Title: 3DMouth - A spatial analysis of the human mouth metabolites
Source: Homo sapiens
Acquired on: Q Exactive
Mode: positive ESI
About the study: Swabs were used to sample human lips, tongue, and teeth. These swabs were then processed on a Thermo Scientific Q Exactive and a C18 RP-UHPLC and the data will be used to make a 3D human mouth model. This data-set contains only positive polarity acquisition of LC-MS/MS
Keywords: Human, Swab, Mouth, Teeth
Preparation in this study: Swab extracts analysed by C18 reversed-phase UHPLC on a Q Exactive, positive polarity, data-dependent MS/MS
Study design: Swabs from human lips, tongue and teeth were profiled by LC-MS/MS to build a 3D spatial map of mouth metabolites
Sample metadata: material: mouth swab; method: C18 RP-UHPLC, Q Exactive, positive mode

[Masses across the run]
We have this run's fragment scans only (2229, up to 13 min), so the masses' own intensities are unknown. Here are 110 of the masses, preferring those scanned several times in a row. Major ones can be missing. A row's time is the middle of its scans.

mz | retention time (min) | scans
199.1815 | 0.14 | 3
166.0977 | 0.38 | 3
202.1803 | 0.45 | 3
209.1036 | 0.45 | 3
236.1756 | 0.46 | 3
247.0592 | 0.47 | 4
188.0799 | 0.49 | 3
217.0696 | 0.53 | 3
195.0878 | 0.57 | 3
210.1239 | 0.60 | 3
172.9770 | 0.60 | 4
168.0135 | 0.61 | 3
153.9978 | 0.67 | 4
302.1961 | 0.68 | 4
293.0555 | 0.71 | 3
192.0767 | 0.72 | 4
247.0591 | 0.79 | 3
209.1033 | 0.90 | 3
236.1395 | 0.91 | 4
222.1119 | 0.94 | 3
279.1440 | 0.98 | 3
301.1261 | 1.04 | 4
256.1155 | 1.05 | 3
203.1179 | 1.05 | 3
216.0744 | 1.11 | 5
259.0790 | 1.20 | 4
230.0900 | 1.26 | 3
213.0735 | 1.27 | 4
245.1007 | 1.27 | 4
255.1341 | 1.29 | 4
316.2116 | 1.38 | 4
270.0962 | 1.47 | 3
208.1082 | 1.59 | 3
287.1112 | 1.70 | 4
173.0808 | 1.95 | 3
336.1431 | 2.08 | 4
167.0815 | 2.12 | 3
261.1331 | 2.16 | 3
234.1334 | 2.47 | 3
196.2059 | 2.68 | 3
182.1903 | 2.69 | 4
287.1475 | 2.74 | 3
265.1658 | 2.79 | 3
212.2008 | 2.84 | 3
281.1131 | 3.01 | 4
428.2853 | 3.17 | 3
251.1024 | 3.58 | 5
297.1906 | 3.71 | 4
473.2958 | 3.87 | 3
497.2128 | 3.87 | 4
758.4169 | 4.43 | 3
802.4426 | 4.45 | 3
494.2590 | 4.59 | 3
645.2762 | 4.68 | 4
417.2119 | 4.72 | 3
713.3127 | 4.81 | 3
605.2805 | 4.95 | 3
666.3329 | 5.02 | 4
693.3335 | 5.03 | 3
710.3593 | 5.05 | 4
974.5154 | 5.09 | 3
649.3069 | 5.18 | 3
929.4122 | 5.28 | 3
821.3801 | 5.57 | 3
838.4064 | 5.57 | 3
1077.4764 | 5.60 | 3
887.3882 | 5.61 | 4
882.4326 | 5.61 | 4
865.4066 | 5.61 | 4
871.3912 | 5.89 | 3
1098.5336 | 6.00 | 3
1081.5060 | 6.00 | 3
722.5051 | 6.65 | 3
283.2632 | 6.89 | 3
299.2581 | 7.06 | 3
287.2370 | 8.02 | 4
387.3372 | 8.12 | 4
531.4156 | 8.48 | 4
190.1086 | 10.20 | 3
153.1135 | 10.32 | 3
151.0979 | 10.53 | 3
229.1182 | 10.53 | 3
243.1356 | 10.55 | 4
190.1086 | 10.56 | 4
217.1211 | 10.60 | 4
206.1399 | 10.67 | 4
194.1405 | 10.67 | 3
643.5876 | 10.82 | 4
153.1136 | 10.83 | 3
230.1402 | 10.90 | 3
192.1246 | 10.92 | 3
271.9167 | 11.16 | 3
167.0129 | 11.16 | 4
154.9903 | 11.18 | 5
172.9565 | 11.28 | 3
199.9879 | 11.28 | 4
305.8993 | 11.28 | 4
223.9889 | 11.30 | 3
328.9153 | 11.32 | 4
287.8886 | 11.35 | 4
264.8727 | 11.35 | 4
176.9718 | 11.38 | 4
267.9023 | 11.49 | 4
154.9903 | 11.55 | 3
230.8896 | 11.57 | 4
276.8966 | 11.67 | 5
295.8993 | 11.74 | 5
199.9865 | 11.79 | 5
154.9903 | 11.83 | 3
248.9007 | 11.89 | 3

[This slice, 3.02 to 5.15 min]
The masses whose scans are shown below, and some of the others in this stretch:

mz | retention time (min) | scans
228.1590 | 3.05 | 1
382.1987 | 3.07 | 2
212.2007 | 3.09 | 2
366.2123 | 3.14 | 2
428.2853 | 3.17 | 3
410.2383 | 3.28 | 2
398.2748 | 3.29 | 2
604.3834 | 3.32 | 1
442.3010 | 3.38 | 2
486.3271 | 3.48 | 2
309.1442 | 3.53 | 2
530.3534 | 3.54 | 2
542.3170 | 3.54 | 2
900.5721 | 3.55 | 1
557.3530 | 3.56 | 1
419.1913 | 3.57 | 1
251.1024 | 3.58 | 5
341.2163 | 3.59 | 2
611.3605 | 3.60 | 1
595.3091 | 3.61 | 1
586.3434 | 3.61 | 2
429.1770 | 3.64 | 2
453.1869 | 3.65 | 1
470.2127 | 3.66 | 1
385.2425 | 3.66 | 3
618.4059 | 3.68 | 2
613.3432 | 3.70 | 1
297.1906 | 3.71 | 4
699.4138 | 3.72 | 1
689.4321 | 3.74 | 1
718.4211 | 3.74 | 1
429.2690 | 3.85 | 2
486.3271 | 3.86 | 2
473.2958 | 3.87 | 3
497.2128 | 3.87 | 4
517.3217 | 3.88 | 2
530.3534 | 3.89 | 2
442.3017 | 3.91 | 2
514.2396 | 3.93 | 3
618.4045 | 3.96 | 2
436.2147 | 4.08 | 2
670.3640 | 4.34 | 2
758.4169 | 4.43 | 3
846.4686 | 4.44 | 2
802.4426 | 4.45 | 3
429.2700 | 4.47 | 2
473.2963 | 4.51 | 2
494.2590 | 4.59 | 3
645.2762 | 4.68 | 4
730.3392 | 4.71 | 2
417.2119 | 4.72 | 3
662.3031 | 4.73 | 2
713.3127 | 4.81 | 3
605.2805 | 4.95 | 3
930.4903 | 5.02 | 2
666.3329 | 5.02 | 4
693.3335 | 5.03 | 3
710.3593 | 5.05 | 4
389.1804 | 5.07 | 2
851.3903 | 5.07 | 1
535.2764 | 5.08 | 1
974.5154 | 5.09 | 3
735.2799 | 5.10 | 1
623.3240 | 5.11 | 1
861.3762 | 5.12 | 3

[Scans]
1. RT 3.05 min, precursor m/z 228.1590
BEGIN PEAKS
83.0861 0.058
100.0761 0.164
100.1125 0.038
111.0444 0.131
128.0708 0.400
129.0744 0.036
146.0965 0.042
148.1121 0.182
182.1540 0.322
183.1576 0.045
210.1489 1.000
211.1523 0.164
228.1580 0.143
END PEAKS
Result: Likely formula C12H21NO3 ([M+H]+, ion C12H22NO3+).
Possible structures for C12H21NO3 [M+H]+ (probability): 6-(cyclohexylamino)-6-oxohexanoic acid, O=C(O)CCCCC(=O)NC1CCCCC1, p=24%; other, p=76%

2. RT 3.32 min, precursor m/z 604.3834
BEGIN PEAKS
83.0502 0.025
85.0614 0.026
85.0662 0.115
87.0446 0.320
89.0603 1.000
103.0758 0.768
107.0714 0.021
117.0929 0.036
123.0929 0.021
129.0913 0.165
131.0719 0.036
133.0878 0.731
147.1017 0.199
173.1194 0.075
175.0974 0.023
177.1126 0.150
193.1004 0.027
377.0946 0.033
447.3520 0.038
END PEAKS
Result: Likely formula C27H54O13 ([M+NH4]+, ion C27H58NO13+).
Possible structures for C27H54O13 [M+NH4]+ (probability): CC(C)(C)OC(=O)CCOCCOCCOCCOCCOCCOCCOCCOCCOCCOCCO, p=29%; C=CCOCCOCCOCCOCCOCCOCCOCCOCCOCCOCCOCCOCCO, p=14%; COC(=O)CCOCCOCCOCCOCCOCCOCCOCCOCCOCCOCCOC(C)C, p=8%; other, p=49%

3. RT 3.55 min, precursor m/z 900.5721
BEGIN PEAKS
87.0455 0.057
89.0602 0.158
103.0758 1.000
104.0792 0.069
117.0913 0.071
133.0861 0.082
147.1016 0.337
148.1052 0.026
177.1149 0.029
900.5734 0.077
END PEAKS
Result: Likely formula C40H82O20 ([M+NH4]+, ion C40H86NO20+).
Possible structures for C40H82O20 [M+NH4]+ (probability): COCCOCCOCCOCCOCCOCCOCCOCCOCCOCCOCCOCCOCCOCCOCCOCCOCCOCCOCCOC (in silico), p=17%; other, p=83%

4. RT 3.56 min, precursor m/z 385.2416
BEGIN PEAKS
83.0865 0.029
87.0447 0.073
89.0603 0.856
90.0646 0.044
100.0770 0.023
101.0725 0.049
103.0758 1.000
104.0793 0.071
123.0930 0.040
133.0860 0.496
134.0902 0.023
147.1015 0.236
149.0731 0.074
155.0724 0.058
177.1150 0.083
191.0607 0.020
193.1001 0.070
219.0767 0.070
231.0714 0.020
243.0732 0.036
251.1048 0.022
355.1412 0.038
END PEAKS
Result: Tentatively COCCOCCOCCOCCOCCOCCOCCOCCO (C17H36O9, [M+H]+). Class: Organooxygen compounds.
Possible structures for C17H36O9 [M+H]+ (probability): COCCOCCOCCOCCOCCOCCOCCOCCO, p=52%; other, p=48%

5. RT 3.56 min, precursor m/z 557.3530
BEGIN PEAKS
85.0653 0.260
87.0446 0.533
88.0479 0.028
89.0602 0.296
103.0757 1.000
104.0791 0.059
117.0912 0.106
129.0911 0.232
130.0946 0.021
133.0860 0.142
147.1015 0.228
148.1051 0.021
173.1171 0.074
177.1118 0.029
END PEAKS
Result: Tentatively C=CCOCCOCCOCCOCCOCCOCCOCCOCCOCCOCCOCCOC (C26H52O12, [M+H]+).
Possible structures for C26H52O12 [M+H]+ (probability): C=CCOCCOCCOCCOCCOCCOCCOCCOCCOCCOCCOCCOC, p=61%; COCCOCCOCCOCCOCCOCCOCCOCCOCCOCCOC1CCCCO1, p=6%; C=COCCCOCCOCCOCCOCCOCCOCCOCCOCCOCCOCCOC, p=3%; other, p=30%

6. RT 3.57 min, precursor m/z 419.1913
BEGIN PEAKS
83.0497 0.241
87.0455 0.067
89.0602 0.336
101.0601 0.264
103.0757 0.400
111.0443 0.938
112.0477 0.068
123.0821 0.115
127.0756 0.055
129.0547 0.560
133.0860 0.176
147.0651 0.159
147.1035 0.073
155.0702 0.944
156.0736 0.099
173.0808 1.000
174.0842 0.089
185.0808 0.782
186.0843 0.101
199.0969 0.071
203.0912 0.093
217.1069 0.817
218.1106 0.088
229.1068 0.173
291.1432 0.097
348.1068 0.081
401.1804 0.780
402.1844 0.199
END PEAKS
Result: Losses from the precursor: H2O to 401.1804. Likely formula C19H30O10 ([M+H]+, ion C19H31O10+).

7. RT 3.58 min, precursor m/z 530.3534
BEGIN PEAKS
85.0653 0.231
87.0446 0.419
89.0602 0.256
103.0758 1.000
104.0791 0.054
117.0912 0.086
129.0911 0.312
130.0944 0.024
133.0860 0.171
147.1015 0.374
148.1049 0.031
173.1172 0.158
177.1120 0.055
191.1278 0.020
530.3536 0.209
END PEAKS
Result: Tentatively C=CCOCCOCCOCCOCCOCCOCCOCCOCCOCCOCCOC (C24H48O11, [M+NH4]+).
Possible structures for C24H48O11 [M+NH4]+ (probability): C=CCOCCOCCOCCOCCOCCOCCOCCOCCOCCOCCOC, p=53%; C=COCCCOCCOCCOCCOCCOCCOCCOCCOCCOCCOC, p=3%; other, p=44%

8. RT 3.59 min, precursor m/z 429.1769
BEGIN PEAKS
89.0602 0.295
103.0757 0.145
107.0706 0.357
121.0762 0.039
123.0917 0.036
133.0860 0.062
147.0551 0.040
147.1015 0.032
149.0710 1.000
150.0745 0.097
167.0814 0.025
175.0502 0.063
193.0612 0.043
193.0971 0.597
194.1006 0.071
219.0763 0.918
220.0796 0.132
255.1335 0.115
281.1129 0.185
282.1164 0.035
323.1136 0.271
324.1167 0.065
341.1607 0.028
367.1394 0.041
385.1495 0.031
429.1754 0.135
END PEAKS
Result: Best ion formula, uncertain: C21H25N4O6+.
Possible structures for C21H24N4O6 [M+H]+ (probability): Cc1ccc(NC(=O)Nc2ccc(C)c(NC(=O)OCCOCCO)c2)cc1N=C=O (in silico), p=14%; other, p=86%

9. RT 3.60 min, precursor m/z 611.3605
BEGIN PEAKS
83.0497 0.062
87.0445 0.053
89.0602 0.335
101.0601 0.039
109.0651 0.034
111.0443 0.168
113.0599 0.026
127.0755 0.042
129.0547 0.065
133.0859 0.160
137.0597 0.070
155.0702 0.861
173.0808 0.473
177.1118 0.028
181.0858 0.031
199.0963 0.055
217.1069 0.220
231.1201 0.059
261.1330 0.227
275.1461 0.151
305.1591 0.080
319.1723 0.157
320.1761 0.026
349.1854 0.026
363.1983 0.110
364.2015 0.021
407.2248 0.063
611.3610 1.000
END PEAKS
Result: Likely formula C27H56O13 ([M+Na]+, ion C27H56NaO13+). Another ion of the same compound would help confirm this.

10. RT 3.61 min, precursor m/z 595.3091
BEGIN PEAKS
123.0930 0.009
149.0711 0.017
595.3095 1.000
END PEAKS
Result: Elutes with scan 5, and the two masses fit one molecule, C26H52O12, as [M+H]+ there and [M+K]+ here. The ion is then C26H52KO12+.

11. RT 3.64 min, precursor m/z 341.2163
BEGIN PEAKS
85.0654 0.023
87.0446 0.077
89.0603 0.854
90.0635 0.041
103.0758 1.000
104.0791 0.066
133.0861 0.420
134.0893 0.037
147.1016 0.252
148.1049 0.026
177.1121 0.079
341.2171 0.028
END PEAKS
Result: [M+H]+ of C15H32O8; a weak lead is COCCOCCOCCOCCOCCOCCOCCO or something close to it.
Possible structures for C15H32O8 [M+H]+ (probability): COCCOCCOCCOCCOCCOCCOCCO, p=50%; other, p=50%

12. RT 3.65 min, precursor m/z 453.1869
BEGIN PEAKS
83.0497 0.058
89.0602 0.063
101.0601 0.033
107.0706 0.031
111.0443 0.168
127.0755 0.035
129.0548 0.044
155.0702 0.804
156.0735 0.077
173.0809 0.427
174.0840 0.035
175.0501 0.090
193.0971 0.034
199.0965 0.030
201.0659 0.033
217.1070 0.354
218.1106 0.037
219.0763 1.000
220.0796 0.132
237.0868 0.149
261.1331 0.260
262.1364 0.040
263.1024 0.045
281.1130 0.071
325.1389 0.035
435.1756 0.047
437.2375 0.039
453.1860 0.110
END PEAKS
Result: Small ions: 89.0602 C4H9O2+. Ranked ion formulas (unconfirmed): C21H29N2O9+ 0.40. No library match.

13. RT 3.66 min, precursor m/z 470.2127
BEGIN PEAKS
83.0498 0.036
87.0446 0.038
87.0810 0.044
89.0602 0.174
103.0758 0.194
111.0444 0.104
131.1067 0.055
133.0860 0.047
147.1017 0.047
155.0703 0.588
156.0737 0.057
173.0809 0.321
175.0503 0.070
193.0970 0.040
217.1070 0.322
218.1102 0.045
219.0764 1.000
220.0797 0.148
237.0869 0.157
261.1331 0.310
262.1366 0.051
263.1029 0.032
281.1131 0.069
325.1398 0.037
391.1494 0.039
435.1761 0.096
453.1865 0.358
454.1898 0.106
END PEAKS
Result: Losses from the precursor: NH3 to 453.1865. Small ions: 89.0602 C4H9O2+. Commonly read as 89.0602 (polyethylene glycol unit), though other structures fit. Ranked ion formulas (unconfirmed): C25H32N3O4S+ 0.30; C19H33N3NaO9+ 0.08. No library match.

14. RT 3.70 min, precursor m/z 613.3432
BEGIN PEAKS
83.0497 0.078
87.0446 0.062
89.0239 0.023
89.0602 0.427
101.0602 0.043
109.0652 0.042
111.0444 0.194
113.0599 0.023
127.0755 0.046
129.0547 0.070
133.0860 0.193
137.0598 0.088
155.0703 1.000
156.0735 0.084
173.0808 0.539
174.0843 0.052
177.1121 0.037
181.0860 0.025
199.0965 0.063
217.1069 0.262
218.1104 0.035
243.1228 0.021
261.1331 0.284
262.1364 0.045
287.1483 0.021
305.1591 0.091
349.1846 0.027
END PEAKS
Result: Best ion formula, uncertain: C28H53O14+.

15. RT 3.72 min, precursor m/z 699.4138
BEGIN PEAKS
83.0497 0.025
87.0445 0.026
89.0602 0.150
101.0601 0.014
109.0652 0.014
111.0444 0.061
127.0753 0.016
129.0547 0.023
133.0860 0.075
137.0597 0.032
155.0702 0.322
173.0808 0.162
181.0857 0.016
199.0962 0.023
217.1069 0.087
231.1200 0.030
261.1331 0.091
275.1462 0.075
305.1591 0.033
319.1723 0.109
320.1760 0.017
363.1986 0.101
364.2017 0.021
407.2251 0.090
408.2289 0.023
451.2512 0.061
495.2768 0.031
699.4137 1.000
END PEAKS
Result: Small ions: 89.0602 C4H9O2+, 87.0445 C4H7O2+. Commonly read as 89.0602 (polyethylene glycol unit), though other structures fit. Ranked ion formulas (unconfirmed): C33H63O15+ 0.16; C40H59O10+ 0.11. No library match.

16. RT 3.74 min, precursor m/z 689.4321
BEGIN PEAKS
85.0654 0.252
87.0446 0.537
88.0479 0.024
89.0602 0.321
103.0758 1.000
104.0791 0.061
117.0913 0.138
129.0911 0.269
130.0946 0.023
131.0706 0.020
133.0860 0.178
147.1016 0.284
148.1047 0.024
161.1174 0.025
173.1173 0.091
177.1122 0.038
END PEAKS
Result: Best ion formula, uncertain: C32H65O15+.

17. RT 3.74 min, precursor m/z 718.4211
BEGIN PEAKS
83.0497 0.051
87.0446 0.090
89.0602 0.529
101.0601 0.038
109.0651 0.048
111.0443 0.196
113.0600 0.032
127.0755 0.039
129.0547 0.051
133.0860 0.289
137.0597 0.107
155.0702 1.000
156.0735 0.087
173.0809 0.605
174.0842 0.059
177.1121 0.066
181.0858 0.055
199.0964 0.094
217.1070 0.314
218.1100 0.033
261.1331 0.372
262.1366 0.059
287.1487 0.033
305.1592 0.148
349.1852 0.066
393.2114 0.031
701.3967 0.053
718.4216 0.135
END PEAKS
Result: Likely formula C32H60O16 ([M+NH4]+, ion C32H64NO16+).

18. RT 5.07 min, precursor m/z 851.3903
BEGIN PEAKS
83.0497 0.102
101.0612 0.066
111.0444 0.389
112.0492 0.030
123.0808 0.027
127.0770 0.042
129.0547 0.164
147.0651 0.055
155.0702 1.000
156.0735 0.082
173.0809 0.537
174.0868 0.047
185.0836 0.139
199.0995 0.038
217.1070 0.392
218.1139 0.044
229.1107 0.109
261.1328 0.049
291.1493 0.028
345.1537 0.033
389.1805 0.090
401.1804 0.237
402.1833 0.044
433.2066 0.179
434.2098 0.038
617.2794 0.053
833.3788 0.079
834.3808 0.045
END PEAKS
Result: Best ion formula, uncertain: C39H63O20+.

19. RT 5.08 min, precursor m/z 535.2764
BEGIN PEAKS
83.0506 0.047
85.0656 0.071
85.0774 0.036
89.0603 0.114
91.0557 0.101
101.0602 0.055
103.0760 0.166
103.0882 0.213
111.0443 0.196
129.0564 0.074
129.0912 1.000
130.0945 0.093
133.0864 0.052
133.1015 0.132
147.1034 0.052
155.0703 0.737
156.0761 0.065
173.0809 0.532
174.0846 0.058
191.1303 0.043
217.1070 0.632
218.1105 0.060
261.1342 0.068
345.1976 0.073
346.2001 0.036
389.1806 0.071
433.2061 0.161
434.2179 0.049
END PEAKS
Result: Small ions: 103.0882 C4H11N2O+, 89.0603 C4H9O2+. Formula: undetermined. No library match.

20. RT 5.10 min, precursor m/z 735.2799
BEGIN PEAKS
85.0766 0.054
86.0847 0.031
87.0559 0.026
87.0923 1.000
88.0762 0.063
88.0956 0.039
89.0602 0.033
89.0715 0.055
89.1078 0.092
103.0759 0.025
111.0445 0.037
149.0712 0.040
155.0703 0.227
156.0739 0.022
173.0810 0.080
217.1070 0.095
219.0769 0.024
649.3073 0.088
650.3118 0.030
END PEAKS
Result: Small ions: 89.1078 C4H13N2+, 89.0715 C3H9N2O+, 88.0762 C4H10NO+, 87.0923 C4H11N2+, 85.0766 C4H9N2+. Formula: undetermined. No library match.

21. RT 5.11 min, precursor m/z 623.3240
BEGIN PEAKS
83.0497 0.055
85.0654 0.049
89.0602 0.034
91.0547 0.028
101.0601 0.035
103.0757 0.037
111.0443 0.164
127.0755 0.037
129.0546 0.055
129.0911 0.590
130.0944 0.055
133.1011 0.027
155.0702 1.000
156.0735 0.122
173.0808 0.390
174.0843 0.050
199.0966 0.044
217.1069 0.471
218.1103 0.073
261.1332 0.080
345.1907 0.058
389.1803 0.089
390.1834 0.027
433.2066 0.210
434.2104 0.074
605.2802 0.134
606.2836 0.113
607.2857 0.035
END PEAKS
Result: Best ion formula, uncertain: C29H51O14+. Another ion of the same compound would help confirm this.

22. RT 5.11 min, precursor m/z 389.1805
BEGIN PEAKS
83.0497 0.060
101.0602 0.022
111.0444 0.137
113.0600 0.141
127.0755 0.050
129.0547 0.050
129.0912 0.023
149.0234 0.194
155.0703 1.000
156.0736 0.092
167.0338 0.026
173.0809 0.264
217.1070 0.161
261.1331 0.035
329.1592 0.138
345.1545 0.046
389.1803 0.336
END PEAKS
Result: Losses from the precursor: C2H4O2 to 329.1592. Tentatively 1,4,7,14,17-pentaoxacyclotricosane-8,13,18,23-tetrone, O=C1CCCCC(=O)OCCOC(=O)CCCCC(=O)OCCOCCO1 (C18H28O9, [M+H]+).
Possible structures for C18H28O9 [M+H]+ (probability): 1,4,7,14,17-pentaoxacyclotricosane-8,13,18,23-tetrone, O=C1CCCCC(=O)OCCOC(=O)CCCCC(=O)OCCOCCO1, p=65%; other, p=35%

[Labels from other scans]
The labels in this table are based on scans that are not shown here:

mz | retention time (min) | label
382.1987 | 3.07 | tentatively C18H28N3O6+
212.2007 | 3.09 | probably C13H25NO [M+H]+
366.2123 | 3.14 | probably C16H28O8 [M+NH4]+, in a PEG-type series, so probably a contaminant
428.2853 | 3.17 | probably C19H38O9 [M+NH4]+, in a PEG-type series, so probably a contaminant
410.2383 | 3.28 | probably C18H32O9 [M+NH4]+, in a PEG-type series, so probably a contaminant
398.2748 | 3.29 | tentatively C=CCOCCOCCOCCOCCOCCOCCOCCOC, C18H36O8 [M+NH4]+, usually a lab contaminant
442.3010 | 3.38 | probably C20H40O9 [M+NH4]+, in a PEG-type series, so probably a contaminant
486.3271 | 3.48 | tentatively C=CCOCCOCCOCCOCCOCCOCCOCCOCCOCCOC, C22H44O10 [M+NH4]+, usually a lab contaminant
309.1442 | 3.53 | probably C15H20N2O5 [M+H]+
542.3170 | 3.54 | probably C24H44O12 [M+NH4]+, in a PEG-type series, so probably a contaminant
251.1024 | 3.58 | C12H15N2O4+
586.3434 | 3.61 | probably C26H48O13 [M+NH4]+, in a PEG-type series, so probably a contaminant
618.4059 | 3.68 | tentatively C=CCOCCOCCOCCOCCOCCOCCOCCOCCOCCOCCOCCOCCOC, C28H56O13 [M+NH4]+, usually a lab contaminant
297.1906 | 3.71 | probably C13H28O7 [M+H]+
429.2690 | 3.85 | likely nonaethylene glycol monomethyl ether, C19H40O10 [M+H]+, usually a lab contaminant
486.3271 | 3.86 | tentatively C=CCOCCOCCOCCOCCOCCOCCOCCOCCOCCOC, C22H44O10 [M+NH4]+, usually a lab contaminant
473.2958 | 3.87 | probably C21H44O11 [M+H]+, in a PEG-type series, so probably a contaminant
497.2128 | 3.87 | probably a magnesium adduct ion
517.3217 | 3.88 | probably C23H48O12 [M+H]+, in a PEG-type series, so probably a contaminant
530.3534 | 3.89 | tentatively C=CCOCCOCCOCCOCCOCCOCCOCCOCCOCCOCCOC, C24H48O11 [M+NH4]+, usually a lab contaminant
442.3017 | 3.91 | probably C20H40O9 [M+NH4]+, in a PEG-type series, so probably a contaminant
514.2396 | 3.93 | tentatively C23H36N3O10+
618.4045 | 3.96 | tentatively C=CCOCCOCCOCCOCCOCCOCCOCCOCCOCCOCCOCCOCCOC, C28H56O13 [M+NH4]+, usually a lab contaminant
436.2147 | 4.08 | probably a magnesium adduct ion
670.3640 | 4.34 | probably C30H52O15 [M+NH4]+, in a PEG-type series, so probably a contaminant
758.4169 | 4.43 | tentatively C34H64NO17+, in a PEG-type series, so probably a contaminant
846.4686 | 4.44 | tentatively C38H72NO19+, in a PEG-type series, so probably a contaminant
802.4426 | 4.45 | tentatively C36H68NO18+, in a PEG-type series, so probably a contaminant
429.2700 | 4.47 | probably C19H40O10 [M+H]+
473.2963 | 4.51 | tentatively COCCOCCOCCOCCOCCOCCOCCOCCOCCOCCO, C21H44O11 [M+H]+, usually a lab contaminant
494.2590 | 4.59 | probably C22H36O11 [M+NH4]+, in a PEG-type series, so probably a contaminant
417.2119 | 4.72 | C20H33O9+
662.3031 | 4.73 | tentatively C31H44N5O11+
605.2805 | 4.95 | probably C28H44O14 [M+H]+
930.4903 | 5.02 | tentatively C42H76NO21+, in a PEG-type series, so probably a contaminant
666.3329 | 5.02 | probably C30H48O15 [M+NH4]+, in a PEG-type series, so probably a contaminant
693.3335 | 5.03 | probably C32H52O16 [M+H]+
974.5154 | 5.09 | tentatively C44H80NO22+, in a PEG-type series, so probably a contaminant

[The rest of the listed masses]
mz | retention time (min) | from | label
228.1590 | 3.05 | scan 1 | probably C12H21NO3 [M+H]+
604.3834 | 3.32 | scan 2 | probably C27H54O13 [M+NH4]+
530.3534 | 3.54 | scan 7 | tentatively C=CCOCCOCCOCCOCCOCCOCCOCCOCCOCCOCCOC, C24H48O11 [M+NH4]+, usually a lab contaminant
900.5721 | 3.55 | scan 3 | probably C40H82O20 [M+NH4]+, in a PEG-type series, so probably a contaminant
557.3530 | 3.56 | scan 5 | tentatively C=CCOCCOCCOCCOCCOCCOCCOCCOCCOCCOCCOCCOC, C26H52O12 [M+H]+, usually a lab contaminant
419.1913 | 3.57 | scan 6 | probably C19H30O10 [M+H]+
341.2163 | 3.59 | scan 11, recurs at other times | tentatively COCCOCCOCCOCCOCCOCCOCCO or an isomer, C15H32O8 [M+H]+, usually a lab contaminant (perhaps background, or a peak's tail)
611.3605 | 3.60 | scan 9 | probably C27H56O13 [M+Na]+
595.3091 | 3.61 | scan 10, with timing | probably [M+K]+ of the molecule that gives 557.3530 (tentatively C=CCOCCOCCOCCOCCOCCOCCOCCOCCOCCOCCOCCOC), usually a lab contaminant
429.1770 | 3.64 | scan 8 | tentatively C21H25N4O6+
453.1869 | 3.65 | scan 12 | unlabelled
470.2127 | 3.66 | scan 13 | unlabelled
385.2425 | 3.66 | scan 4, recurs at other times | tentatively COCCOCCOCCOCCOCCOCCOCCOCCO, C17H36O9 [M+H]+, usually a lab contaminant (perhaps background, or a peak's tail)
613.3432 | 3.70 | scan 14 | tentatively C28H53O14+, in a PEG-type series, so probably a contaminant
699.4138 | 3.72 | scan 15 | unlabelled
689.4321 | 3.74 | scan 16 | tentatively C32H65O15+, in a PEG-type series, so probably a contaminant
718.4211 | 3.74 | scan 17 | probably C32H60O16 [M+NH4]+, in a PEG-type series, so probably a contaminant
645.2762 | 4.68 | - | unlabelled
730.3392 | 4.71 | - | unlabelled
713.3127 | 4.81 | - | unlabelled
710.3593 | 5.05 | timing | probably [M+NH4]+ of the molecule that gives 693.3335 (C32H52O16)
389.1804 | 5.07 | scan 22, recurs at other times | tentatively 1,4,7,14,17-pentaoxacyclotricosane-8,13,18,23-tetrone, C18H28O9 [M+H]+, usually a lab contaminant (perhaps background, or a peak's tail)
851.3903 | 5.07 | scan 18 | tentatively C39H63O20+
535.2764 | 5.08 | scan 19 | unlabelled
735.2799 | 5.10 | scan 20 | unlabelled
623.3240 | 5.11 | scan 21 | tentatively C29H51O14+
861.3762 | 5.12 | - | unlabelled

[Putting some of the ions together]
- At 3.56 min, 2 masses probably come from one molecule, tentatively C=CCOCCOCCOCCOCCOCCOCCOCCOCCOCCOCCOCCOC (C26H52O12), usually a lab contaminant: 557.3530 [M+H]+ and 595.3091 [M+K]+.
- At 5.03 min, 2 masses probably come from one molecule, C32H52O16: 693.3335 [M+H]+ and 710.3593 [M+NH4]+.